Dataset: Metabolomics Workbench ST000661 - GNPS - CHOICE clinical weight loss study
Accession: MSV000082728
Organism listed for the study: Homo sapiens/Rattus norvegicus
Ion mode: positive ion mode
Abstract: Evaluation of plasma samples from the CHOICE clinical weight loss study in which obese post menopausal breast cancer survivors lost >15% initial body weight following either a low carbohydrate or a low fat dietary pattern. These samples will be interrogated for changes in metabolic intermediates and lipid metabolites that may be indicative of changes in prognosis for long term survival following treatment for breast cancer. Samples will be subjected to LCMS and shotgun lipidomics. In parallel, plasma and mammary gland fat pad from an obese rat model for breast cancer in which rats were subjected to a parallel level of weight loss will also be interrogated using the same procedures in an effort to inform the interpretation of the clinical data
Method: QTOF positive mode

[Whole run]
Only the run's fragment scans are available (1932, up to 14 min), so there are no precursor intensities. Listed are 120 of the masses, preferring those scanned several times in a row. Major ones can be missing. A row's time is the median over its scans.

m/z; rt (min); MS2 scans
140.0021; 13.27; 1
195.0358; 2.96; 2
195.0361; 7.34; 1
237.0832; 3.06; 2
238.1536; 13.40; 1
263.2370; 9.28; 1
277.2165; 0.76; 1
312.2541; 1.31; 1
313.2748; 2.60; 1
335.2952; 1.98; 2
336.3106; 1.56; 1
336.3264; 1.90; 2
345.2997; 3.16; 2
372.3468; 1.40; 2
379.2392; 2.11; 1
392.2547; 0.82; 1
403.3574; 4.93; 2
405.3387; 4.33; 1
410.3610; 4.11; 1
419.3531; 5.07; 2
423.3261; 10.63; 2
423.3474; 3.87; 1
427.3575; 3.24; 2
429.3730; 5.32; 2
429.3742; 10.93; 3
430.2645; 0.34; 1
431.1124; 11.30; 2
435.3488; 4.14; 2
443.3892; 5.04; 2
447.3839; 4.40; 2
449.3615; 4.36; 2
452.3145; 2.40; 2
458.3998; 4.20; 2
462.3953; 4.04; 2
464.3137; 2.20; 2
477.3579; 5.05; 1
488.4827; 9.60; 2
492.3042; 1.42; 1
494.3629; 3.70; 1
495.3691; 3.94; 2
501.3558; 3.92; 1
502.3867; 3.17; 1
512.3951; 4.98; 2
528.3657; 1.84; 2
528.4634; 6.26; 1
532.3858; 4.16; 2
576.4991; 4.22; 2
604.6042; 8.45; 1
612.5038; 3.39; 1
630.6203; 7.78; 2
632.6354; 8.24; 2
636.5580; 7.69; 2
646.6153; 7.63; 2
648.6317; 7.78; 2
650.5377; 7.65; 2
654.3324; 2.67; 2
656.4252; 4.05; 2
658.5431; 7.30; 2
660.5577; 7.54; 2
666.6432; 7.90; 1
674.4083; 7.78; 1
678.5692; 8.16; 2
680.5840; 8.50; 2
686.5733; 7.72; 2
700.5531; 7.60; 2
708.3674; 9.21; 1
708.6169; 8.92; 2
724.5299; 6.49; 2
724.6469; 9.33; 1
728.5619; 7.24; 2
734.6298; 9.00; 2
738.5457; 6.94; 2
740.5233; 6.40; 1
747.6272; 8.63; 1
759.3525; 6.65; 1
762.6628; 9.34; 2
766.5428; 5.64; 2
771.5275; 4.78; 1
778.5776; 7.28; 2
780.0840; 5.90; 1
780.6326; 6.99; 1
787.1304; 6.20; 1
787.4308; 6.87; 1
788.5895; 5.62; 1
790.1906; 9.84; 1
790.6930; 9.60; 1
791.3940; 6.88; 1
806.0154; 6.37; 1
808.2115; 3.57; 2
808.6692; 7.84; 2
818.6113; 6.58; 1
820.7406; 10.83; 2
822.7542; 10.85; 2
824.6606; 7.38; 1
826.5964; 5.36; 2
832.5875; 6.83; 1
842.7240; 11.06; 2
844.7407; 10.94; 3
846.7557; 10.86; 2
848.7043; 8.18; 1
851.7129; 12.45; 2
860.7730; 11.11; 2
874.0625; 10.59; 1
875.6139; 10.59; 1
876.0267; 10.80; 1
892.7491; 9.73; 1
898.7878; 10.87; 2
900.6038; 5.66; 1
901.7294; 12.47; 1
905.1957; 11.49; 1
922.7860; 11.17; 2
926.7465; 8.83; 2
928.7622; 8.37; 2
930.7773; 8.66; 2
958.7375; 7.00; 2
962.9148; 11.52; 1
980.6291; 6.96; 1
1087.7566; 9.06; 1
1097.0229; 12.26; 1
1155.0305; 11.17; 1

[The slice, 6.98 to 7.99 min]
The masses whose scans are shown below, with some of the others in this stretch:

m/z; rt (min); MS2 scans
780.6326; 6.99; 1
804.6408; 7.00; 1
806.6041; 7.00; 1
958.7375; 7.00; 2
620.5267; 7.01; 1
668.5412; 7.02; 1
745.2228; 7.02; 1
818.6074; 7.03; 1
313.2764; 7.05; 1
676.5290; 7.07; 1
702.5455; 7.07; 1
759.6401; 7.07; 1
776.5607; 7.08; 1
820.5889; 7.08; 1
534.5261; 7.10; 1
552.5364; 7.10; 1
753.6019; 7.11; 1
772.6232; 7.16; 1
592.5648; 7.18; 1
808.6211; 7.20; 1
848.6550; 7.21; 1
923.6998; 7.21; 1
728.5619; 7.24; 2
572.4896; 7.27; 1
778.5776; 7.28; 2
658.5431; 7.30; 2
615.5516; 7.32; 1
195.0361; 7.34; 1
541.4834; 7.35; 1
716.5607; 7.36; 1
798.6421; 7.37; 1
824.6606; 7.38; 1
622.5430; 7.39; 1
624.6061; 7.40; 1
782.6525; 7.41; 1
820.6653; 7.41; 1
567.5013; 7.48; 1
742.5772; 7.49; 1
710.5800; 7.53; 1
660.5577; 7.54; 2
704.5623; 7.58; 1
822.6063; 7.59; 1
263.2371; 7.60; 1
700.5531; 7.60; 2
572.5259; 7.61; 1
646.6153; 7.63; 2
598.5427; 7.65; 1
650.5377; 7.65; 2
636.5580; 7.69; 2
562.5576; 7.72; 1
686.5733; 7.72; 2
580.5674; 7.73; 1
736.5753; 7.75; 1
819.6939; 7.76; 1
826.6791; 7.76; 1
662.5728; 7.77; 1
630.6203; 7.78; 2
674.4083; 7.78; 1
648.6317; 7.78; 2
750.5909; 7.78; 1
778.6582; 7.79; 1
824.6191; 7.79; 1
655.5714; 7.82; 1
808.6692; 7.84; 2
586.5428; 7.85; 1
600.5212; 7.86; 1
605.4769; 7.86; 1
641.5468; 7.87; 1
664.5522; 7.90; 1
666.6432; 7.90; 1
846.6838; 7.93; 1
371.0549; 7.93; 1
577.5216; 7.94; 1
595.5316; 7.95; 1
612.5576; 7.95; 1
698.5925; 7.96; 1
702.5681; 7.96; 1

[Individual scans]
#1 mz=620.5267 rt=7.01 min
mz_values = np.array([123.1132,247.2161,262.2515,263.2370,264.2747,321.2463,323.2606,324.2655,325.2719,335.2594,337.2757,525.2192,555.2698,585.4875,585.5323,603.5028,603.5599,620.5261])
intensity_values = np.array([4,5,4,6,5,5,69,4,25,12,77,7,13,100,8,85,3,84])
Level 3: DG 17:2_18:2 | C38H66O5 | [M+NH4]+.
Peak formulas, by exact mass: m/z 263.2370 C18H31O+; m/z 323.2606 C20H35O3+; m/z 335.2594 C21H35O3+; m/z 337.2757 C21H37O3+; m/z 585.4875 C38H65O4+ loss of H2O + NH3; m/z 603.5028 C38H67O5+ loss of NH3; m/z 620.5261 precursor

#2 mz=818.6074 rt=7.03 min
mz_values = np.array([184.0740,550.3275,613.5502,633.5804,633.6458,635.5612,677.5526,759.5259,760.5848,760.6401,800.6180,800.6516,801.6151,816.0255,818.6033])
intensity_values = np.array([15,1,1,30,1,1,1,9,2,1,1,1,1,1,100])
ether phosphatidylcholine; PC O-40:7; C48H84NO7P; [M+H]+.
Peak formulas, by exact mass: m/z 184.0740 C5H15NO4P+; m/z 633.5804 C41H77O4+; m/z 818.6033 precursor

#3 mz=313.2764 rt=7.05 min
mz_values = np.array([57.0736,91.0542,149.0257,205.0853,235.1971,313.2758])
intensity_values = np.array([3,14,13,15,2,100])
Ion formula probably C19H37O3+. Possibly formed in the source.

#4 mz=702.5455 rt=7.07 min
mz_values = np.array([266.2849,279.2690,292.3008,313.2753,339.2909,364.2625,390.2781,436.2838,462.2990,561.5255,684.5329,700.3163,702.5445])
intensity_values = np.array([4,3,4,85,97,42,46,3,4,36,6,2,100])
C39H77NO7P+; most likely C39H76NO7P as [M+H]+. No structure assigned. Class: Glycerophospholipids.
Peak formulas, by exact mass: m/z 266.2849 C18H36N+; m/z 313.2753 C19H37O3+; m/z 339.2909 C21H39O3+; m/z 364.2625 C18H39NO4P+; m/z 390.2781 C20H41NO4P+; m/z 462.2990 C23H45NO6P+; m/z 561.5255 C37H69O3+; m/z 684.5329 C39H75NO6P+ loss of H2O; m/z 702.5445 precursor

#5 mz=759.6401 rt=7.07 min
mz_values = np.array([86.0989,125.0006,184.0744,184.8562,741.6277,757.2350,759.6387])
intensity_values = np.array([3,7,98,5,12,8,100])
SM 38:1;O2, C43H87N2O6P, [M+H]+; sphingomyelin by its class-specific fragments.
Peak formulas, by exact mass: m/z 125.0006 C2H6O4P+; m/z 184.0744 C5H15NO4P+; m/z 741.6277 C43H86N2O5P+ loss of H2O; m/z 759.6387 precursor

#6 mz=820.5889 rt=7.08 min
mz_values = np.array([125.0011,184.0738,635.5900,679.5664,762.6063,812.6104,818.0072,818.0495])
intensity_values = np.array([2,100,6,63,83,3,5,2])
Ion formula probably C47H83NO8P+.

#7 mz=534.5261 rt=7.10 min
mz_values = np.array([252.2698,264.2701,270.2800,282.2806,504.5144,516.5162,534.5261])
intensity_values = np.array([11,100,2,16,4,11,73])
The ion is C35H68NO2+. Class: Sphingolipids.
Peak formulas, by exact mass: m/z 252.2698 C17H34N+; m/z 264.2701 C18H34N+; m/z 282.2806 C18H36NO+; m/z 516.5162 C35H66NO+ loss of H2O; m/z 534.5261 precursor

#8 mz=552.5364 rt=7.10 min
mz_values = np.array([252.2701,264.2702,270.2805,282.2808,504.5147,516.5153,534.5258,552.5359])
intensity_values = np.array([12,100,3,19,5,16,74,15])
Fragments are those of a ceramide. Mass fits Cer 18:1;O2/17:0, C35H69NO3, as [M+H]+.
Peak formulas, by exact mass: m/z 252.2701 C17H34N+; m/z 264.2702 C18H34N+; m/z 282.2808 C18H36NO+; m/z 504.5147 C34H66NO+ loss of CH4O2; m/z 516.5153 C35H66NO+ loss of 2 H2O; m/z 534.5258 C35H68NO2+ loss of H2O; m/z 552.5359 precursor

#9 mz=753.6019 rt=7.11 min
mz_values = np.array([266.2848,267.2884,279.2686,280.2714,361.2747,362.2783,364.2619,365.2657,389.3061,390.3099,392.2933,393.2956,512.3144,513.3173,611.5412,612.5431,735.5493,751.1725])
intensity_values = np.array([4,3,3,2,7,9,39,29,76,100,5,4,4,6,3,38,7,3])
Candidate ion formulas, none certain: C43H81N2O8+ 0.19. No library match.

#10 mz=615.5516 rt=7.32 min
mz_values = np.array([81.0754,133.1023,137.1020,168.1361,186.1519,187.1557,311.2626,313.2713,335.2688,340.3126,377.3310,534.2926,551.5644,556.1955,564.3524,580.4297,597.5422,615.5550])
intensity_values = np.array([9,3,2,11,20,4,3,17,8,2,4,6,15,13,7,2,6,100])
Neutral losses: H2O to 597.5422. Low-mass fragments fit 133.1023 C10H13+. Formula: undetermined. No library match.

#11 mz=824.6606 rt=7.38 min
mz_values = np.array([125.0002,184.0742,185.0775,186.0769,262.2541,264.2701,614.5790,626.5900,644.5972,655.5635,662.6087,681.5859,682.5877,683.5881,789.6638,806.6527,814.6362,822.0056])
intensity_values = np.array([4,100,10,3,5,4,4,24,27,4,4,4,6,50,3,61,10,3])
Ion formula probably C45H92N3NaO6P+. This ion alone may not settle the call.
Peak formulas, by exact mass: m/z 262.2541 C18H32N+; m/z 626.5900 C42H76NO2+; m/z 806.6527 C45H90N3NaO5P+ loss of H2O

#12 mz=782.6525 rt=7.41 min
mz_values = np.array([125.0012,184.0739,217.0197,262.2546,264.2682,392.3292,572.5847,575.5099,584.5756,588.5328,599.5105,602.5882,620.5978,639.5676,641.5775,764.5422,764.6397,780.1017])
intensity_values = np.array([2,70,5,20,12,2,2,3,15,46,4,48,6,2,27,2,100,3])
Neutral losses: H2O to 764.6397, C6H12O6 to 602.5882. Formula: undetermined. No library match.

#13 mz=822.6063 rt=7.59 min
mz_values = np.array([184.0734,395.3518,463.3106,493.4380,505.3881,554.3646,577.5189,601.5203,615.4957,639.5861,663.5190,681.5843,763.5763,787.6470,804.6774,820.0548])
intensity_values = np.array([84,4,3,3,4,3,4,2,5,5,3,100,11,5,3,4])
Ion formula probably C47H85NO8P+. Class: Glycerophospholipids.
Peak formulas, by exact mass: m/z 184.0734 C5H15NO4P+; m/z 577.5189 C37H69O4+; m/z 639.5861 C40H80O3P+; m/z 681.5843 C45H77O4+

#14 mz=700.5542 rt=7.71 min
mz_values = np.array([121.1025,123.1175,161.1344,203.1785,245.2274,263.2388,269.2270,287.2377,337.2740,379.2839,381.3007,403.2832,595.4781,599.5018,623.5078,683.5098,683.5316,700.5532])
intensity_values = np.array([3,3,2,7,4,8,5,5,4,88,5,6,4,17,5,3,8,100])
Ion formula probably C43H74NO6+.
Peak formulas, by exact mass: m/z 245.2274 C18H29+; m/z 263.2388 C18H31O+; m/z 269.2270 C20H29+; m/z 287.2377 C20H31O+; m/z 337.2740 C21H37O3+; m/z 379.2839 C23H39O4+; m/z 381.3007 C23H41O4+; m/z 623.5078 C41H67O4+ loss of C2H7NO2; m/z 700.5532 precursor

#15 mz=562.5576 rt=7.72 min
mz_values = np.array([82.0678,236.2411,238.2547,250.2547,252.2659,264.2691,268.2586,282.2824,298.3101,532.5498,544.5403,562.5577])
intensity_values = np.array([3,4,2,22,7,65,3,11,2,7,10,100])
The ion is C37H72NO2+. Class: Sphingolipids. A better scan would help confirm this.
Peak formulas, by exact mass: m/z 250.2547 C17H32N+; m/z 264.2691 C18H34N+; m/z 562.5577 precursor

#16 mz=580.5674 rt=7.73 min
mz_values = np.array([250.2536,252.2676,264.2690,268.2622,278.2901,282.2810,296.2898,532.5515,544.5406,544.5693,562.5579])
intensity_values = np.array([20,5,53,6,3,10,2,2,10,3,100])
ceramide; Cer 37:1;O2; C37H73NO3; [M+H]+.
Peak formulas, by exact mass: m/z 250.2536 C17H32N+; m/z 264.2690 C18H34N+; m/z 282.2810 C18H36NO+; m/z 562.5579 C37H72NO2+ loss of H2O

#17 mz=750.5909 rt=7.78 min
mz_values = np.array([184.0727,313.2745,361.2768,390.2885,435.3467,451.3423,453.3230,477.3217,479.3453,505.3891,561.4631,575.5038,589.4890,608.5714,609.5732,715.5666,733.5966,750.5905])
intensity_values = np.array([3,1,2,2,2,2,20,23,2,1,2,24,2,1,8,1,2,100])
Ion formula probably C44H80NO8+.
Peak formulas, by exact mass: m/z 313.2745 C19H37O3+; m/z 435.3467 C27H47O4+; m/z 451.3423 C27H47O5+; m/z 453.3230 C26H45O6+; m/z 477.3217 C28H45O6+; m/z 505.3891 C31H53O5+; m/z 575.5038 C37H67O4+; m/z 750.5905 precursor

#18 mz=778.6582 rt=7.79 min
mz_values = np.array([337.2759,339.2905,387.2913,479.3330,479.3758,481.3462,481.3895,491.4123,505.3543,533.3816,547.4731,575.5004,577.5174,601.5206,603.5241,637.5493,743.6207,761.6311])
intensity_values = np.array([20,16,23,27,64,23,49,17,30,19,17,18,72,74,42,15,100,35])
Neutral losses: NH3 to 761.6311, H2O + NH3 to 743.6207. Formula: undetermined. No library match.

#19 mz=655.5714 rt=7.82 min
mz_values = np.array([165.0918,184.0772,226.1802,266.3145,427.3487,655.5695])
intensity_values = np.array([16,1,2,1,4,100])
Ion formula probably C43H75O4+. A better scan would help confirm this.
Peak formulas, by exact mass: m/z 165.0918 C10H13O2+; m/z 655.5695 precursor

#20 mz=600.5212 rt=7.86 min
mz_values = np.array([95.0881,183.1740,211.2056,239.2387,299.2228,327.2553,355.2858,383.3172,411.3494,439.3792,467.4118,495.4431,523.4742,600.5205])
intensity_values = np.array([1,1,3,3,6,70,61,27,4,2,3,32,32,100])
Level 3: TG 32:0 | C35H66O6 | [M+NH4]+.
Peak formulas, by exact mass: m/z 239.2387 C16H31O+; m/z 299.2228 C17H31O4+; m/z 327.2553 C19H35O4+; m/z 355.2858 C21H39O4+; m/z 383.3172 C23H43O4+; m/z 411.3494 C25H47O4+; m/z 467.4118 C29H55O4+; m/z 495.4431 C31H59O4+; m/z 523.4742 C33H63O4+ loss of C2H7NO2; m/z 600.5205 precursor

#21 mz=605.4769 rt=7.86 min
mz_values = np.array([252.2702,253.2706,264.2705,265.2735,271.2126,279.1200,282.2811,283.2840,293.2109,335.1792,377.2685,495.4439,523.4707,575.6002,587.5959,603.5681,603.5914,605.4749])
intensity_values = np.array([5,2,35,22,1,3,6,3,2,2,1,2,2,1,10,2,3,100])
Elutes with scan 20, and together they fit one molecule, C35H66O6, as [M+NH4]+ there and [M+Na]+ here. That would make the ion C35H66NaO6+.

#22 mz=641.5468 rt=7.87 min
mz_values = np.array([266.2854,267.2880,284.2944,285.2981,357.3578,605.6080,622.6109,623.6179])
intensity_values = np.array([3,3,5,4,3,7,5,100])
The ion is C37H73N2O6+. This ion alone may not settle the call.

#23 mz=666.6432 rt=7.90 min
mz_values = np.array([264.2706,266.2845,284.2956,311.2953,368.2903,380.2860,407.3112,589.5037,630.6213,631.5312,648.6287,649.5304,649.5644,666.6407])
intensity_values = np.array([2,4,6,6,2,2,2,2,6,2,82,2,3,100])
Tentatively the lipid Cer 42:1;O3 (C42H83NO4, [M+H]+).
Peak formulas, by exact mass: m/z 266.2845 C18H36N+; m/z 284.2956 C18H38NO+; m/z 311.2953 C20H39O2+; m/z 630.6213 C42H80NO2+ loss of 2 H2O; m/z 648.6287 C42H82NO3+ loss of H2O; m/z 666.6407 precursor

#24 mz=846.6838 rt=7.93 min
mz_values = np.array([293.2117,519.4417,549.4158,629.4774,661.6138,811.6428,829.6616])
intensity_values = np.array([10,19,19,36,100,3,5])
Ion formula probably C51H92NO8+.
Peak formulas, by exact mass: m/z 293.2117 C18H29O3+; m/z 519.4417 C33H59O4+; m/z 549.4158 C33H57O6+; m/z 629.4774 C39H65O6+; m/z 661.6138 C43H81O4+; m/z 829.6616 C51H89O8+ loss of NH3

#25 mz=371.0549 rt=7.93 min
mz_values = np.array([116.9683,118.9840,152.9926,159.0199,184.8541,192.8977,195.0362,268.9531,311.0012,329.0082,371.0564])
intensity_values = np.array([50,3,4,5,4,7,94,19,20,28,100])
Reads as metal adduct ion.

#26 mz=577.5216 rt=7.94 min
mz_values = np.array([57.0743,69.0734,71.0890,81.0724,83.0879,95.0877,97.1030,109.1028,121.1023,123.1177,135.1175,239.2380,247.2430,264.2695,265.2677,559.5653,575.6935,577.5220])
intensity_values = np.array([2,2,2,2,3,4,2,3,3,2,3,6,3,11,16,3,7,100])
The ion is C37H69O4+. A better scan would help confirm this.

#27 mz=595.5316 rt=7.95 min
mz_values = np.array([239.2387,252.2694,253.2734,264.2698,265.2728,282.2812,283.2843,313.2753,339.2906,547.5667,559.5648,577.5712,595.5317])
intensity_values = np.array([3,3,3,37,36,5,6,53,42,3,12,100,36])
Ion formula probably C37H71O5+. Much of the strong signal is not assigned to this ion.

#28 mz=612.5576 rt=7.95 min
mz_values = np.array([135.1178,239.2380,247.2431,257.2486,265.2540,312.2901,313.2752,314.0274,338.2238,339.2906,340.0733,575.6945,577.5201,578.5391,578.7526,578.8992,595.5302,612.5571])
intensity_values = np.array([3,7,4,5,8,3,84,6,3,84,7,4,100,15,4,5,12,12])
Level 3: DG 16:0_18:1 | C37H70O5 | [M+NH4]+.
Peak formulas, by exact mass: m/z 239.2380 C16H31O+; m/z 257.2486 C16H33O2+; m/z 265.2540 C18H33O+; m/z 313.2752 C19H37O3+; m/z 339.2906 C21H39O3+; m/z 577.5201 C37H69O4+ loss of H2O + NH3; m/z 595.5302 C37H71O5+ loss of NH3; m/z 612.5571 precursor

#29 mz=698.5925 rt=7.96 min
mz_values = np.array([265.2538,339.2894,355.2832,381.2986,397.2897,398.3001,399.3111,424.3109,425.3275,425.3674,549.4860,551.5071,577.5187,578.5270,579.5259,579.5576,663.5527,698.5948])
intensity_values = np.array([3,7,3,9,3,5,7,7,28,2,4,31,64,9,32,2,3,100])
Ion formula probably C41H80NO7+. Class: Glycerolipids.
Peak formulas, by exact mass: m/z 265.2538 C18H33O+; m/z 339.2894 C21H39O3+; m/z 399.3111 C23H43O5+; m/z 425.3275 C25H45O5+; m/z 577.5187 C37H69O4+; m/z 698.5948 precursor

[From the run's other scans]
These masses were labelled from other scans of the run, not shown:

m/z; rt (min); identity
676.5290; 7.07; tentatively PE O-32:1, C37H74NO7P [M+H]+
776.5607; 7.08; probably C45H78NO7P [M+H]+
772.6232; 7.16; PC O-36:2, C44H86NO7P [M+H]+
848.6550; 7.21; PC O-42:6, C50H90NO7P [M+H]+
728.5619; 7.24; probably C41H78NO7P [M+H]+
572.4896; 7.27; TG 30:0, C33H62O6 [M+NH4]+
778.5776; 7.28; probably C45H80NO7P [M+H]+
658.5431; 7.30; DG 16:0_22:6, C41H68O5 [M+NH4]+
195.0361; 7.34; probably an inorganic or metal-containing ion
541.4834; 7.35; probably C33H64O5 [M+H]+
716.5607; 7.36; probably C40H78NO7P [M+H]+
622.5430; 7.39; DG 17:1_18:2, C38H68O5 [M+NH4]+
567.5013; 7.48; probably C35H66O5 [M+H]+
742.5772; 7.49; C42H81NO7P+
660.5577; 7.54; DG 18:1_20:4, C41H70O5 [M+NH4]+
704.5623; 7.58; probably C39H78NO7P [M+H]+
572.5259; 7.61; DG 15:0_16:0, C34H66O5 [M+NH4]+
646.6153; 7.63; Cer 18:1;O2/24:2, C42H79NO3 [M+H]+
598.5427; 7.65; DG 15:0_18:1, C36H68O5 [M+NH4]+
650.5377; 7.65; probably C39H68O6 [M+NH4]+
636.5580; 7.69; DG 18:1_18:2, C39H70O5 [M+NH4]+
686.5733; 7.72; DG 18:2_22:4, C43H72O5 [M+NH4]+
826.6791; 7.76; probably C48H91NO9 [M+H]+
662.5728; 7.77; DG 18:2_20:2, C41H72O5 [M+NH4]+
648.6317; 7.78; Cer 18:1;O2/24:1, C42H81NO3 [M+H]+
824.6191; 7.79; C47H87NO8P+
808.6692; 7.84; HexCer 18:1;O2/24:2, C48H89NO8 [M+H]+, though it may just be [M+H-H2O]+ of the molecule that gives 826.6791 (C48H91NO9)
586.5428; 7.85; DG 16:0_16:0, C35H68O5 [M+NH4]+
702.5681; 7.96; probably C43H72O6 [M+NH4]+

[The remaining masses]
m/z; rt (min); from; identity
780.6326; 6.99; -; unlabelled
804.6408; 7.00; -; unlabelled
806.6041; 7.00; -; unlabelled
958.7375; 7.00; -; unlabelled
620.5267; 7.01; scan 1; DG 17:2_18:2, C38H66O5 [M+NH4]+
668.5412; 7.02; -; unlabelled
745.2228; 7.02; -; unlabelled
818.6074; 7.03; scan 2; PC O-40:7, C48H84NO7P [M+H]+
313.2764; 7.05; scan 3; tentatively C19H37O3+
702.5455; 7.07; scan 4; probably C39H76NO7P [M+H]+
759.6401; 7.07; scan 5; SM 38:1;O2, C43H87N2O6P [M+H]+
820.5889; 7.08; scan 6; tentatively C47H83NO8P+
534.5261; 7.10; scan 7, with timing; probably [M+H-H2O]+ of the molecule that gives 552.5364 (Cer 18:1;O2/17:0)
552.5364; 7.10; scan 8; Cer 18:1;O2/17:0, C35H69NO3 [M+H]+
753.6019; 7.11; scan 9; unlabelled
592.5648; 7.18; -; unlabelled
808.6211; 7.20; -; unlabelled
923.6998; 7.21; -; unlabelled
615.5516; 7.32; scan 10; unlabelled
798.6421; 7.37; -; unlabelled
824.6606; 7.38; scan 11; tentatively C45H92N3NaO6P+
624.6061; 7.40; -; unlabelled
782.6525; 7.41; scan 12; unlabelled
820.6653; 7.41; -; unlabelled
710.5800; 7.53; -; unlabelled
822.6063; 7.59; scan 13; tentatively C47H85NO8P+
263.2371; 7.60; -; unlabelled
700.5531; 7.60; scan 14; tentatively C43H74NO6+
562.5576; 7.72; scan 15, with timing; probably [M+H-H2O]+ of the molecule that gives 580.5674 (Cer 37:1;O2)
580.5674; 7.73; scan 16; Cer 37:1;O2, C37H73NO3 [M+H]+
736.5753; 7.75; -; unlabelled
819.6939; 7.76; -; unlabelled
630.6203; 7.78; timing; probably [M+H-H2O]+ of the molecule that gives 648.6317 (Cer 18:1;O2/24:1)
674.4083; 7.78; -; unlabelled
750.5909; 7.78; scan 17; tentatively C44H80NO8+
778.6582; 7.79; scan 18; unlabelled
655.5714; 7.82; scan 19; tentatively C43H75O4+
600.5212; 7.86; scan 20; TG 32:0, C35H66O6 [M+NH4]+
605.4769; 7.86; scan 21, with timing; probably [M+Na]+ of the molecule that gives 600.5212 (TG 32:0)
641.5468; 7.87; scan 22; probably C37H73N2O6+
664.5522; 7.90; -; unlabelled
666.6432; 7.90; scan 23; tentatively Cer 42:1;O3, C42H83NO4 [M+H]+
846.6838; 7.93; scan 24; tentatively C51H92NO8+
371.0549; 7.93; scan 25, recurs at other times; probably a metal adduct ion (perhaps background, or a peak's tail)
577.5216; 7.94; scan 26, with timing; probably [M+H-H2O]+ of the molecule that gives 612.5576 (DG 16:0_18:1)
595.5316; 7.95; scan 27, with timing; probably [M+H]+ of the molecule that gives 612.5576 (DG 16:0_18:1)
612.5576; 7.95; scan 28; DG 16:0_18:1, C37H70O5 [M+NH4]+
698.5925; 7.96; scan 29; tentatively C41H80NO7+

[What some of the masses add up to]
- At 7.10 min, 2 masses probably come from one molecule, Cer 18:1;O2/17:0 (C35H69NO3): 552.5364 [M+H]+ and 534.5261 [M+H-H2O]+.
- At 7.73 min, 2 masses probably come from one molecule, Cer 37:1;O2 (C37H73NO3): 580.5674 [M+H]+ and 562.5576 [M+H-H2O]+.
- At 7.78 min, 2 masses probably come from one molecule, Cer 18:1;O2/24:1 (C42H81NO3): 648.6317 [M+H]+ and 630.6203 [M+H-H2O]+.
- At 7.86 min, 2 masses probably come from one molecule, TG 32:0 (C35H66O6): 600.5212 [M+NH4]+ and 605.4769 [M+Na]+.
- At 7.95 min, 3 masses probably come from one molecule, DG 16:0_18:1 (C37H70O5): 612.5576 [M+NH4]+, 595.5316 [M+H]+ and 577.5216 [M+H-H2O]+.